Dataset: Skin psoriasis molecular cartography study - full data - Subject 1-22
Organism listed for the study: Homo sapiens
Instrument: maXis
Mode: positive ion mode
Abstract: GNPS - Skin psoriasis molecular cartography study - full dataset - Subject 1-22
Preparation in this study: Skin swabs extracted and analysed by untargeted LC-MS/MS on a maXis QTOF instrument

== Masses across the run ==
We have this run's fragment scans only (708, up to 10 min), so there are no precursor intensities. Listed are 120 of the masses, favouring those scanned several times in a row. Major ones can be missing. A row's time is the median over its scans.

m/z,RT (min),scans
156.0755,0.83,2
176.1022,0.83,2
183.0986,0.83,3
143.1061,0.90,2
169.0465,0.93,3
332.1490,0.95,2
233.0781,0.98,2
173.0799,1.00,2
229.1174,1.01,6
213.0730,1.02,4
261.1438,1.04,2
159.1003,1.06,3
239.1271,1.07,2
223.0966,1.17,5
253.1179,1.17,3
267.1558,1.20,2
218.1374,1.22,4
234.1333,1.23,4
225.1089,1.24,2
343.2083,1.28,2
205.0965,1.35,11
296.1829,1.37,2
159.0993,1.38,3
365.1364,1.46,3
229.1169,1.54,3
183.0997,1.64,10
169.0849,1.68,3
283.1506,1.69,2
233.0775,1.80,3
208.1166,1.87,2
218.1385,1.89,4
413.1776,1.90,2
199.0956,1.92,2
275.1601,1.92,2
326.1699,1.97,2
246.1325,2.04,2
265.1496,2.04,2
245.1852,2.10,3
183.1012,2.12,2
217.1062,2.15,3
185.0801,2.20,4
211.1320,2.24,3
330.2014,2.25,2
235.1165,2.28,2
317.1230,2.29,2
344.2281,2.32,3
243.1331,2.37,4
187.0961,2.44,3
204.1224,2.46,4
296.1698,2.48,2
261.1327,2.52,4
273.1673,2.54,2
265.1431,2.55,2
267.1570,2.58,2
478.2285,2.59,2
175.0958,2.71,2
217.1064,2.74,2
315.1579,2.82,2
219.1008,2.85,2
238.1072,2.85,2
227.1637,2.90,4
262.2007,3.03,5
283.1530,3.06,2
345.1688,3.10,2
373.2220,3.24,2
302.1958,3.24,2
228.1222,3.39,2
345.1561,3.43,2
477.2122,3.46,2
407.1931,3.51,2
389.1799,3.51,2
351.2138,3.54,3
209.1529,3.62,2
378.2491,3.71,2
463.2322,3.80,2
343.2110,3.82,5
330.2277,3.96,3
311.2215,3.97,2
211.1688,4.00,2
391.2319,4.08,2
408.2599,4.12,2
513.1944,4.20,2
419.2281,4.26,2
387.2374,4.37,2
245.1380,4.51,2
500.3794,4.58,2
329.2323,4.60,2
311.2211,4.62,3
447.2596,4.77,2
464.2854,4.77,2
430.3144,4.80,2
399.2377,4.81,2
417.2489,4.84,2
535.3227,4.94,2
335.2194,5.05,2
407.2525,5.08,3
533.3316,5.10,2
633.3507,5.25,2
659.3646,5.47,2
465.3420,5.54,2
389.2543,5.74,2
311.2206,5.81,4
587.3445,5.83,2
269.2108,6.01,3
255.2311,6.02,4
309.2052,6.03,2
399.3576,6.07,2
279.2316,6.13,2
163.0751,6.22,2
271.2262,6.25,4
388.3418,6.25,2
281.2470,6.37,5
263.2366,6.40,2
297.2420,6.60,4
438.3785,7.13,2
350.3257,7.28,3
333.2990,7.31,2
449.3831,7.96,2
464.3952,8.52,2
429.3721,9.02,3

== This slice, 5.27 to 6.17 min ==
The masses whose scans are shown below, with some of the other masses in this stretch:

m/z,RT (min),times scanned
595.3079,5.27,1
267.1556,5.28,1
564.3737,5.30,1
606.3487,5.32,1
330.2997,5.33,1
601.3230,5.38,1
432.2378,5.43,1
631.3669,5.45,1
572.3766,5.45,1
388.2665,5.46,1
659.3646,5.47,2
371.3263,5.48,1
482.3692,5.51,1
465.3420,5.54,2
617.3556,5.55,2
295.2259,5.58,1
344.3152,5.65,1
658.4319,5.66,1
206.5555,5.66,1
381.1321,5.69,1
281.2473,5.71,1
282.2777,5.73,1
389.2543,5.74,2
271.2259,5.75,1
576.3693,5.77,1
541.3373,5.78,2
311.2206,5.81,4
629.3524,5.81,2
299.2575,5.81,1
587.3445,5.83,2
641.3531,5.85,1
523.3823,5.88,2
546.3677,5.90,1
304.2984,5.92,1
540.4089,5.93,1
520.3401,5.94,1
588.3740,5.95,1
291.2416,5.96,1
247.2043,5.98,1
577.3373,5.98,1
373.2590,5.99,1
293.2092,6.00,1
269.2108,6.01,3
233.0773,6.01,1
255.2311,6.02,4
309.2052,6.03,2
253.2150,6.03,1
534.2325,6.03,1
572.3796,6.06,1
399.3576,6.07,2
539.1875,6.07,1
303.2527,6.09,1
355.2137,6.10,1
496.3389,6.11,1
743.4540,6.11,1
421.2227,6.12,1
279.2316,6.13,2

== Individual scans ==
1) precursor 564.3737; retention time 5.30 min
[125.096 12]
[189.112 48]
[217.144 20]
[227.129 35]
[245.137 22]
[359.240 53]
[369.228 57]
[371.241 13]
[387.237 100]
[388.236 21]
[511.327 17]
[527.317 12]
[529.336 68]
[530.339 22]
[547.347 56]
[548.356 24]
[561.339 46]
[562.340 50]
Ion formula probably C28H54NO10+.
Fragment ions:
- 547.347 = C28H51O10+
- 529.336 = C28H49O9+
- 511.327 = C28H47O8+
- 387.237 = C20H35O7+
- 371.241 = C20H35O6+
- 359.240 = C19H35O6+
- 245.137 = C12H21O5+
- 227.129 = C12H19O4+
- 217.144 = C11H21O4+
- 189.112 = C9H17O4+
- 125.096 = C8H13O+

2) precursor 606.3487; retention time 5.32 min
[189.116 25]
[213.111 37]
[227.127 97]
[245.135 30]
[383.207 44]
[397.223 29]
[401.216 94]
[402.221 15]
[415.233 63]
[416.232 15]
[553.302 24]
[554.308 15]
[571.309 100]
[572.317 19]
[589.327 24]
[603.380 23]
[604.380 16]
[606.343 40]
Composition C29H52NO12+; not identified further.
Fragment ions:
- 606.343 = precursor
- 572.317 = C29H48O11+•
- 571.309 = C29H47O11+
- 554.308 = C29H46O10+•
- 553.302 = C29H45O10+
- 415.233 = C21H35O8+
- 401.216 = C20H33O8+
- 397.223 = C21H33O7+
- 383.207 = C20H31O7+
- 227.127 = C12H19O4+
- 213.111 = C11H17O4+
- 189.116 = C12H15NO+•

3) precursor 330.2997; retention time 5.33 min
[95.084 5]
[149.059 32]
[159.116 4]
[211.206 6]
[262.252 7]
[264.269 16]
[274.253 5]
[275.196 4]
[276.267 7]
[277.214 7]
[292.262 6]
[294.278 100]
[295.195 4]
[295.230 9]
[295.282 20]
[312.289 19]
Ion C19H40NO3+, likely [M+H]+ of C19H39NO3; structure open.
Fragment ions:
- 312.289 = C19H38NO2+
- 294.278 = C19H36NO+
- 276.267 = C19H34N+
- 264.269 = C18H34N+
- 262.252 = C18H32N+
- 211.206 = C14H27O+
- 159.116 = C12H15+

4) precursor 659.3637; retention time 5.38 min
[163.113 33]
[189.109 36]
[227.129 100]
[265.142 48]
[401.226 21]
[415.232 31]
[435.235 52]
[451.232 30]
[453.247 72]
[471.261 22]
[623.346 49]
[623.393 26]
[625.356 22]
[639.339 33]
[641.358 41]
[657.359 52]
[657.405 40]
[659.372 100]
Losses from the precursor: 2 H2O to 623.346.

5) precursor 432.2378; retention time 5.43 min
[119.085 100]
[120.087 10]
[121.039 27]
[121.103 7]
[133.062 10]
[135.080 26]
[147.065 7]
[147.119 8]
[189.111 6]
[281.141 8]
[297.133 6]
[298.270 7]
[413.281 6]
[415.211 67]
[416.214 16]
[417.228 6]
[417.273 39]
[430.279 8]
Ion formula probably C24H34NO6+.
Fragment ions:
- 415.211 = C24H31O6+
- 297.133 = C15H21O6+
- 189.111 = C9H17O4+
- 147.065 = C6H11O4+
- 135.080 = C9H11O+
- 119.085 = C9H11+

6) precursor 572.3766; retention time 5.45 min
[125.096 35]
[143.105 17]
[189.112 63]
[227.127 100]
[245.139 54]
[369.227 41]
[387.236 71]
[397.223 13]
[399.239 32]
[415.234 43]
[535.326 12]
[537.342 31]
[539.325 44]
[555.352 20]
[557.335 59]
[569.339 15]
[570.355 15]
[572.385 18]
Ranked ion formulas (unconfirmed): C30H54NO9+ 0.43. Losses from the precursor: NH3 to 555.352, H2O + NH3 to 537.342.

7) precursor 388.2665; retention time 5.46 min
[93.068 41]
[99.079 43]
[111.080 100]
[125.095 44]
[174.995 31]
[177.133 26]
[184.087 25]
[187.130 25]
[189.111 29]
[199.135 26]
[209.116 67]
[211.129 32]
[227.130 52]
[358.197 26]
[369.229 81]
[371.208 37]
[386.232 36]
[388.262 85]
Ion formula probably C18H39NNaO6+. Another ion of the same compound would help confirm this.

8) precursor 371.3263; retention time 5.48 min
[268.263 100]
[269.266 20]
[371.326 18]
Composition C21H43N2O3+; not identified further.
Fragment ions:
- 371.326 = precursor
- 268.263 = C17H34NO+

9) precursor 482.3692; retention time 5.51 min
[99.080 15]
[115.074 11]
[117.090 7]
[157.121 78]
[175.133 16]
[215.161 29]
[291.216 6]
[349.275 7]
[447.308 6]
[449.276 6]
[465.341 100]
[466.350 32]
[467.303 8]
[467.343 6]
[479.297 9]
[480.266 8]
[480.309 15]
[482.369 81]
Ion C24H52NO8+, likely [M+NH4]+ of C24H48O8; structure open.
Possible structures for C24H48O8 [M+NH4]+ (probability):
- CCC(C)(C)C(=O)OCCCOCCCOCCCOCCCOCCCOCCCO 0.10
- C=CCOCC(C)OCC(C)OCC(C)OCC(C)OCC(C)OCC(C)OCC(C)O (in silico) 0.09
- none of these 0.81
Fragment ions:
- 482.369 = precursor
- 465.341 = C24H49O8+
- 349.275 = C22H37O3+
- 291.216 = C15H31O5+
- 175.133 = C9H19O3+
- 157.121 = C9H17O2+
- 117.090 = C6H13O2+
- 115.074 = C6H11O2+
- 99.080 = C6H11O+

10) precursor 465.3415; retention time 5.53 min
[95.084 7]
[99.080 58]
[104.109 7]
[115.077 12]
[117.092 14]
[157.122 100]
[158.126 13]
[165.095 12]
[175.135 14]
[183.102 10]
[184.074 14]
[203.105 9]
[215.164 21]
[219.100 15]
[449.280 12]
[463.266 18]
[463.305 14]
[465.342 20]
Elutes with scan 9, and together they fit one molecule, C24H48O8, as [M+NH4]+ there and [M+H]+ here. That would make the ion C24H49O8+.
Fragment ions:
- 465.342 = precursor
- 219.100 = C13H15O3+
- 215.164 = C12H23O3+
- 203.105 = C13H15O2+
- 183.102 = C10H15O3+
- 157.122 = C9H17O2+
- 99.080 = C6H11O+
- 95.084 = C7H11+

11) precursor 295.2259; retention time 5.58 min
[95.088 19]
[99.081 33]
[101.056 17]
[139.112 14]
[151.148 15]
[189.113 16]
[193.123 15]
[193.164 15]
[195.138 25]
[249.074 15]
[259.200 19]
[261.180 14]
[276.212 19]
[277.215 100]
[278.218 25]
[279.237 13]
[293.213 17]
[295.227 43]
Composition C18H31O3+; not identified further.

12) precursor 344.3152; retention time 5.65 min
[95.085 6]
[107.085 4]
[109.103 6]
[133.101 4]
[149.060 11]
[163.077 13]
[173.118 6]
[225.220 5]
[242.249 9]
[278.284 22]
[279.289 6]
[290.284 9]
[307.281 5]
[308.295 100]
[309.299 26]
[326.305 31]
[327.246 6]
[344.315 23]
Composition C20H42NO3+; not identified further.
Fragment ions:
- 344.315 = precursor
- 326.305 = C20H40NO2+
- 308.295 = C20H38NO+
- 290.284 = C20H36N+
- 278.284 = C19H36N+
- 242.249 = C15H32NO+
- 225.220 = C15H29O+
- 173.118 = C9H17O3+
- 133.101 = C10H13+
- 107.085 = C8H11+
- 95.085 = C7H11+

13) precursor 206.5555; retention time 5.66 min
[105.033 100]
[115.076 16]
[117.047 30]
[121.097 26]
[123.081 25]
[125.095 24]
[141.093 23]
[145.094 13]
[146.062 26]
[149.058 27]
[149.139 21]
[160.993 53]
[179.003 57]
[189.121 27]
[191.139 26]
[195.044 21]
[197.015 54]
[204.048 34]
No annotation.

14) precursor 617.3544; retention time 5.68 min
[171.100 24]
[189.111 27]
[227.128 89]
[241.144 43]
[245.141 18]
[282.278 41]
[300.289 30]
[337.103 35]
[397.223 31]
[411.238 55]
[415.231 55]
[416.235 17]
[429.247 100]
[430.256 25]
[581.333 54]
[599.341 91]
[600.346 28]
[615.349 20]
Ion formula probably C31H53O12+.
Fragment ions:
- 599.341 = C31H51O11+
- 581.333 = C31H49O10+
- 430.256 = C22H38O8+•
- 429.247 = C22H37O8+
- 415.231 = C21H35O8+
- 411.238 = C22H35O7+
- 397.223 = C21H33O7+
- 241.144 = C13H21O4+
- 227.128 = C12H19O4+
- 189.111 = C9H17O4+
- 171.100 = C9H15O3+

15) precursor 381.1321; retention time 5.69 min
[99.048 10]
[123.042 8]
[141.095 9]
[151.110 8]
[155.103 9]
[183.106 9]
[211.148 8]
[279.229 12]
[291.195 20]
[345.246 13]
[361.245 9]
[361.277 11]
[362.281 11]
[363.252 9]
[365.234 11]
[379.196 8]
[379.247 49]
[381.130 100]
Ion formula probably C20H22NaO6+. This scan alone may not settle the call.

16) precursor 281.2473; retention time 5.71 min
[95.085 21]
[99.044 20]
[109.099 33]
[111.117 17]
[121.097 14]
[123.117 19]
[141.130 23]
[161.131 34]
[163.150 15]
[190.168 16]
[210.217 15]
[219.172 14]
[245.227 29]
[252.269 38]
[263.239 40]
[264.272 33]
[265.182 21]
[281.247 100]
Composition C18H33O2+; not identified further.

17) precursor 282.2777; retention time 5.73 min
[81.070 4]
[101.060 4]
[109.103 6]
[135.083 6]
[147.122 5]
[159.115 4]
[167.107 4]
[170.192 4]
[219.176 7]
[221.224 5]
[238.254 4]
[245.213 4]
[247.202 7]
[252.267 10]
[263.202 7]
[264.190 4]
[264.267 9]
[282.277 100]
Ion formula probably C18H36NO+.

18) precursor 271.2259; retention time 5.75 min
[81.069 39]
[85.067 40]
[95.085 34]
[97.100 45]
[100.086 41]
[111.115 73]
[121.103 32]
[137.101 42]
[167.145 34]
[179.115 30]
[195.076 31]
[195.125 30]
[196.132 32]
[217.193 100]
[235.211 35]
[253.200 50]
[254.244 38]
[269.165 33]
Ion formula probably C16H31O3+.

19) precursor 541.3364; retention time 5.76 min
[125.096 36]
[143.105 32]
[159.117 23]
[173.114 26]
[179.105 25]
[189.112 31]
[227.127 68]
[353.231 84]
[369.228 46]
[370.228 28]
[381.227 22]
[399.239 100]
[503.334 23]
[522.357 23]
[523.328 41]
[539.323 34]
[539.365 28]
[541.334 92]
Losses from the precursor: H2O to 523.328. Low-mass fragments fit 159.117 C12H15+.

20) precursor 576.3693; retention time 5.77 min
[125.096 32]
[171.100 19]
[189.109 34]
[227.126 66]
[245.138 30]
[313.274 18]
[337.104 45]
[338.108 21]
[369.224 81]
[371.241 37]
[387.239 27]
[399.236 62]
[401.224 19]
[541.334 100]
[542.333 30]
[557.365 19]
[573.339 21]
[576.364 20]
Losses from the precursor: H2O + NH3 to 541.334.

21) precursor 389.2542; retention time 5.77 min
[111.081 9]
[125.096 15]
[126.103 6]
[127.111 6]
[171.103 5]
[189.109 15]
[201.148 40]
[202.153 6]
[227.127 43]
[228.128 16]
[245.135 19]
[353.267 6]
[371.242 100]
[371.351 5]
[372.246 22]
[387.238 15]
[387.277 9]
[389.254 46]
Ion formula probably C20H37O7+.
Fragment ions:
- 389.254 = precursor
- 371.242 = C20H35O6+
- 227.127 = C12H19O4+
- 201.148 = C11H21O3+
- 127.111 = C8H15O+
- 125.096 = C8H13O+
- 111.081 = C7H11O+

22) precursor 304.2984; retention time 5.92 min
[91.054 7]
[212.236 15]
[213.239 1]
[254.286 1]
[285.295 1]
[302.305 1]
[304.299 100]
[M]+ of C21H38N: Benzododecinium, CCCCCCCCCCCC[N+](C)(C)Cc1ccccc1, or an isomer much like it. Likely class: Benzene and substituted derivatives.
Fragment ions:
- 304.299 = precursor
- 212.236 = C14H30N+
- 91.054 = C7H7+

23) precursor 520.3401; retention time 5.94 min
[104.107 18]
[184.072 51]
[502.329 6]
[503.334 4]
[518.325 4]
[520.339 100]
Lipid: LPC 18:2 (C26H50NO7P, [M+H]+). The chain is known only by its carbons and double bonds.
Fragment ions:
- 520.339 = precursor
- 502.329 = C26H49NO6P+
- 184.072 = C5H15NO4P+
- 104.107 = C5H14NO+

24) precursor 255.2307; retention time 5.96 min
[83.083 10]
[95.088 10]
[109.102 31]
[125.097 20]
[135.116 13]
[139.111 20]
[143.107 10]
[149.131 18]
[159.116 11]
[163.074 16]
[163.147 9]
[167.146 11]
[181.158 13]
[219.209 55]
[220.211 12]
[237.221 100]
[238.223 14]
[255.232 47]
Composition C16H31O2+; not identified further.
Possible structures for C16H30O2 [M+H]+ (probability):
- 5-hexadecanolide, CCCCCCCCCCCC1CCCC(=O)O1 0.14
- 5-Dodecyldihydro-2(3H)-furanone, CCCCCCCCCCCCC1CCC(=O)O1 0.05
- none of these 0.81
Fragment ions:
- 255.232 = precursor
- 237.221 = C16H29O+
- 219.209 = C16H27+
- 181.158 = C12H21O+
- 143.107 = C8H15O2+
- 139.111 = C9H15O+
- 135.116 = C10H15+
- 125.097 = C8H13O+

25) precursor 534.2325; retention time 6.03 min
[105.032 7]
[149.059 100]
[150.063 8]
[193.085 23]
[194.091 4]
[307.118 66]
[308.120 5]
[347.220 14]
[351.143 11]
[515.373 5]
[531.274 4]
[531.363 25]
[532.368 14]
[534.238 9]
Ion C27H36NO10+, likely [M+NH4]+ of C27H32O10; structure open.
Possible structures for C27H32O10 [M+NH4]+ (probability):
- O=C(CCCC(=O)OCCOCCOC(=O)c1ccccc1)OCCOCCOC(=O)c1ccccc1 (in silico) 0.20
- none of these 0.80
Fragment ions:
- 534.238 = precursor
- 351.143 = C18H23O7+
- 347.220 = C21H31O4+
- 307.118 = C16H19O6+
- 193.085 = C11H13O3+
- 149.059 = C9H9O2+

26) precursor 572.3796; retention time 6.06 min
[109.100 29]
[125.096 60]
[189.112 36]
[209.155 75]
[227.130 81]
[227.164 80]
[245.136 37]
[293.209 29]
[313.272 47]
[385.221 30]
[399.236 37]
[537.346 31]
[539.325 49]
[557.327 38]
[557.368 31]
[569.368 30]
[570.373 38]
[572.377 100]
Not annotated.

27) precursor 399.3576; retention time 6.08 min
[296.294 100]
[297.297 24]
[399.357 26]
[M+H]+ of C23H46N2O3; probably pendecamaine, CCCCCCCCCCCCCCCC(=O)NCCC[N+](C)(C)CC(=O)[O-] or a near isomer. Likely class: Carboxylic acids and derivatives.
Fragment ions:
- 399.357 = precursor
- 296.294 = C19H38NO+

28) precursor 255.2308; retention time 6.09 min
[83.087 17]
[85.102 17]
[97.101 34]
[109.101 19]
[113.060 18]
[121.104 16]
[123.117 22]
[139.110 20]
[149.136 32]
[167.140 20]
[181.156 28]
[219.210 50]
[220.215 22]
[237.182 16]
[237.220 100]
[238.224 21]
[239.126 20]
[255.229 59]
Composition C16H31O2+; not identified further.

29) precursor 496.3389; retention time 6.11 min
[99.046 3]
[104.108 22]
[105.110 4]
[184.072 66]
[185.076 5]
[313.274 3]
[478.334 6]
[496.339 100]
Lipid: LPC 16:0 (C24H50NO7P, [M+H]+).
Fragment ions:
- 496.339 = precursor
- 313.274 = C19H37O3+
- 184.072 = C5H15NO4P+
- 104.108 = C5H14NO+

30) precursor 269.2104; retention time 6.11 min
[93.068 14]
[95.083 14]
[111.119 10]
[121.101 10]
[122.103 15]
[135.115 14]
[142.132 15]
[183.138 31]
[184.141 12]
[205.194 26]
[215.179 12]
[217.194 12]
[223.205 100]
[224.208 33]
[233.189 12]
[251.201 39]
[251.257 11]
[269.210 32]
Composition C16H29O3+; not identified further.
Fragment ions:
- 269.210 = precursor
- 251.201 = C16H27O2+
- 233.189 = C16H25O+
- 223.205 = C15H27O+
- 215.179 = C16H23+
- 205.194 = C15H25+
- 183.138 = C11H19O2+
- 121.101 = C9H13+

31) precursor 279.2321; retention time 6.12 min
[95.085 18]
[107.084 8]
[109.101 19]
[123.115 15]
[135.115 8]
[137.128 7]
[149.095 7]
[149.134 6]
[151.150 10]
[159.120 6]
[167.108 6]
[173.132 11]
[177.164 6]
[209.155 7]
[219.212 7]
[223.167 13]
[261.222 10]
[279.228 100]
Losses from the precursor: H2O to 261.222, C2H4O2 to 219.212. Low-mass fragments fit 109.101 C8H13+, 95.085 C7H11+.

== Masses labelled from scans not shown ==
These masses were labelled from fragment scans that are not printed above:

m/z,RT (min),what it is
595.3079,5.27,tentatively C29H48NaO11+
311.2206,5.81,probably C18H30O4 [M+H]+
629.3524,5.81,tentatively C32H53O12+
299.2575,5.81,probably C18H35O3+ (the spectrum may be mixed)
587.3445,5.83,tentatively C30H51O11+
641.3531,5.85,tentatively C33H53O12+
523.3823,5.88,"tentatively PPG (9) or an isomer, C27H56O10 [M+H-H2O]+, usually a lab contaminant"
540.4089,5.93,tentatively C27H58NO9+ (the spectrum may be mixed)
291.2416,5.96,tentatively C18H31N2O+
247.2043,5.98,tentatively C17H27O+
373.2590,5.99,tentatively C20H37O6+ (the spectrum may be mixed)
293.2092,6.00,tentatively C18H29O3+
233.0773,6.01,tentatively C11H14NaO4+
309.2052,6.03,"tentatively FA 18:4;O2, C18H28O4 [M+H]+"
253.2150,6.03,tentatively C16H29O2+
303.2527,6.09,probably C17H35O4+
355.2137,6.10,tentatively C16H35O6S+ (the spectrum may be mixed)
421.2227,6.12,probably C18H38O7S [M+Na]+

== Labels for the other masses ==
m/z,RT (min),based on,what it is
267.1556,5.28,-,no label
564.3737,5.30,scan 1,tentatively C28H54NO10+
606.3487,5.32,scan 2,C29H52NO12+
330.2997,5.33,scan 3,probably C19H39NO3 [M+H]+
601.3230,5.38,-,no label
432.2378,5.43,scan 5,tentatively C24H34NO6+
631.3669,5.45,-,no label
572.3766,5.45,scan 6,no label
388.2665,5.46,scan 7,tentatively C18H39NNaO6+
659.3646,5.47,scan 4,no label
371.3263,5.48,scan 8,C21H43N2O3+
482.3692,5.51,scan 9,probably C24H48O8 [M+NH4]+
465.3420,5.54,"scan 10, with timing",probably [M+H]+ of the molecule that gives 482.3692 (C24H48O8)
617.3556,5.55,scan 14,tentatively C31H53O12+
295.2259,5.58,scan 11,probably C18H31O3+
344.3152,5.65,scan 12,C20H42NO3+
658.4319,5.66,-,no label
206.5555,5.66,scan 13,no label
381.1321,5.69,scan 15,tentatively C20H22NaO6+
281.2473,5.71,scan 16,probably C18H33O2+
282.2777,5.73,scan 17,tentatively C18H36NO+
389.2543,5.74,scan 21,tentatively C20H37O7+
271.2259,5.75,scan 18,tentatively C16H31O3+
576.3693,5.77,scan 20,no label
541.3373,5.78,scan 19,no label
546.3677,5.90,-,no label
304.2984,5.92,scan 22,"Benzododecinium or an isomer, C21H38N [M]+, usually a lab contaminant"
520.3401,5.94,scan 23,"LPC 18:2, C26H50NO7P [M+H]+"
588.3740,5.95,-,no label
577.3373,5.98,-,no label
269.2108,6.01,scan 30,C16H29O3+
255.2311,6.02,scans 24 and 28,C16H31O2+
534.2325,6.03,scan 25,probably C27H32O10 [M+NH4]+
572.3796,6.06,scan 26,no label
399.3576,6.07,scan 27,"likely pendecamaine or an isomer, C23H46N2O3 [M+H]+, usually a lab contaminant"
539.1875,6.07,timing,probably [M+Na]+ of the molecule that gives 534.2325 (C27H32O10)
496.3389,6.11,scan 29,"LPC 16:0, C24H50NO7P [M+H]+"
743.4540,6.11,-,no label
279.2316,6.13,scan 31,no label

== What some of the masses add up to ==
- At 5.51 min, 2 masses probably come from one molecule, C24H48O8: 482.3692 [M+NH4]+ and 465.3420 [M+H]+.
- At 6.03 min, 2 masses probably come from one molecule, C27H32O10: 534.2325 [M+NH4]+ and 539.1875 [M+Na]+.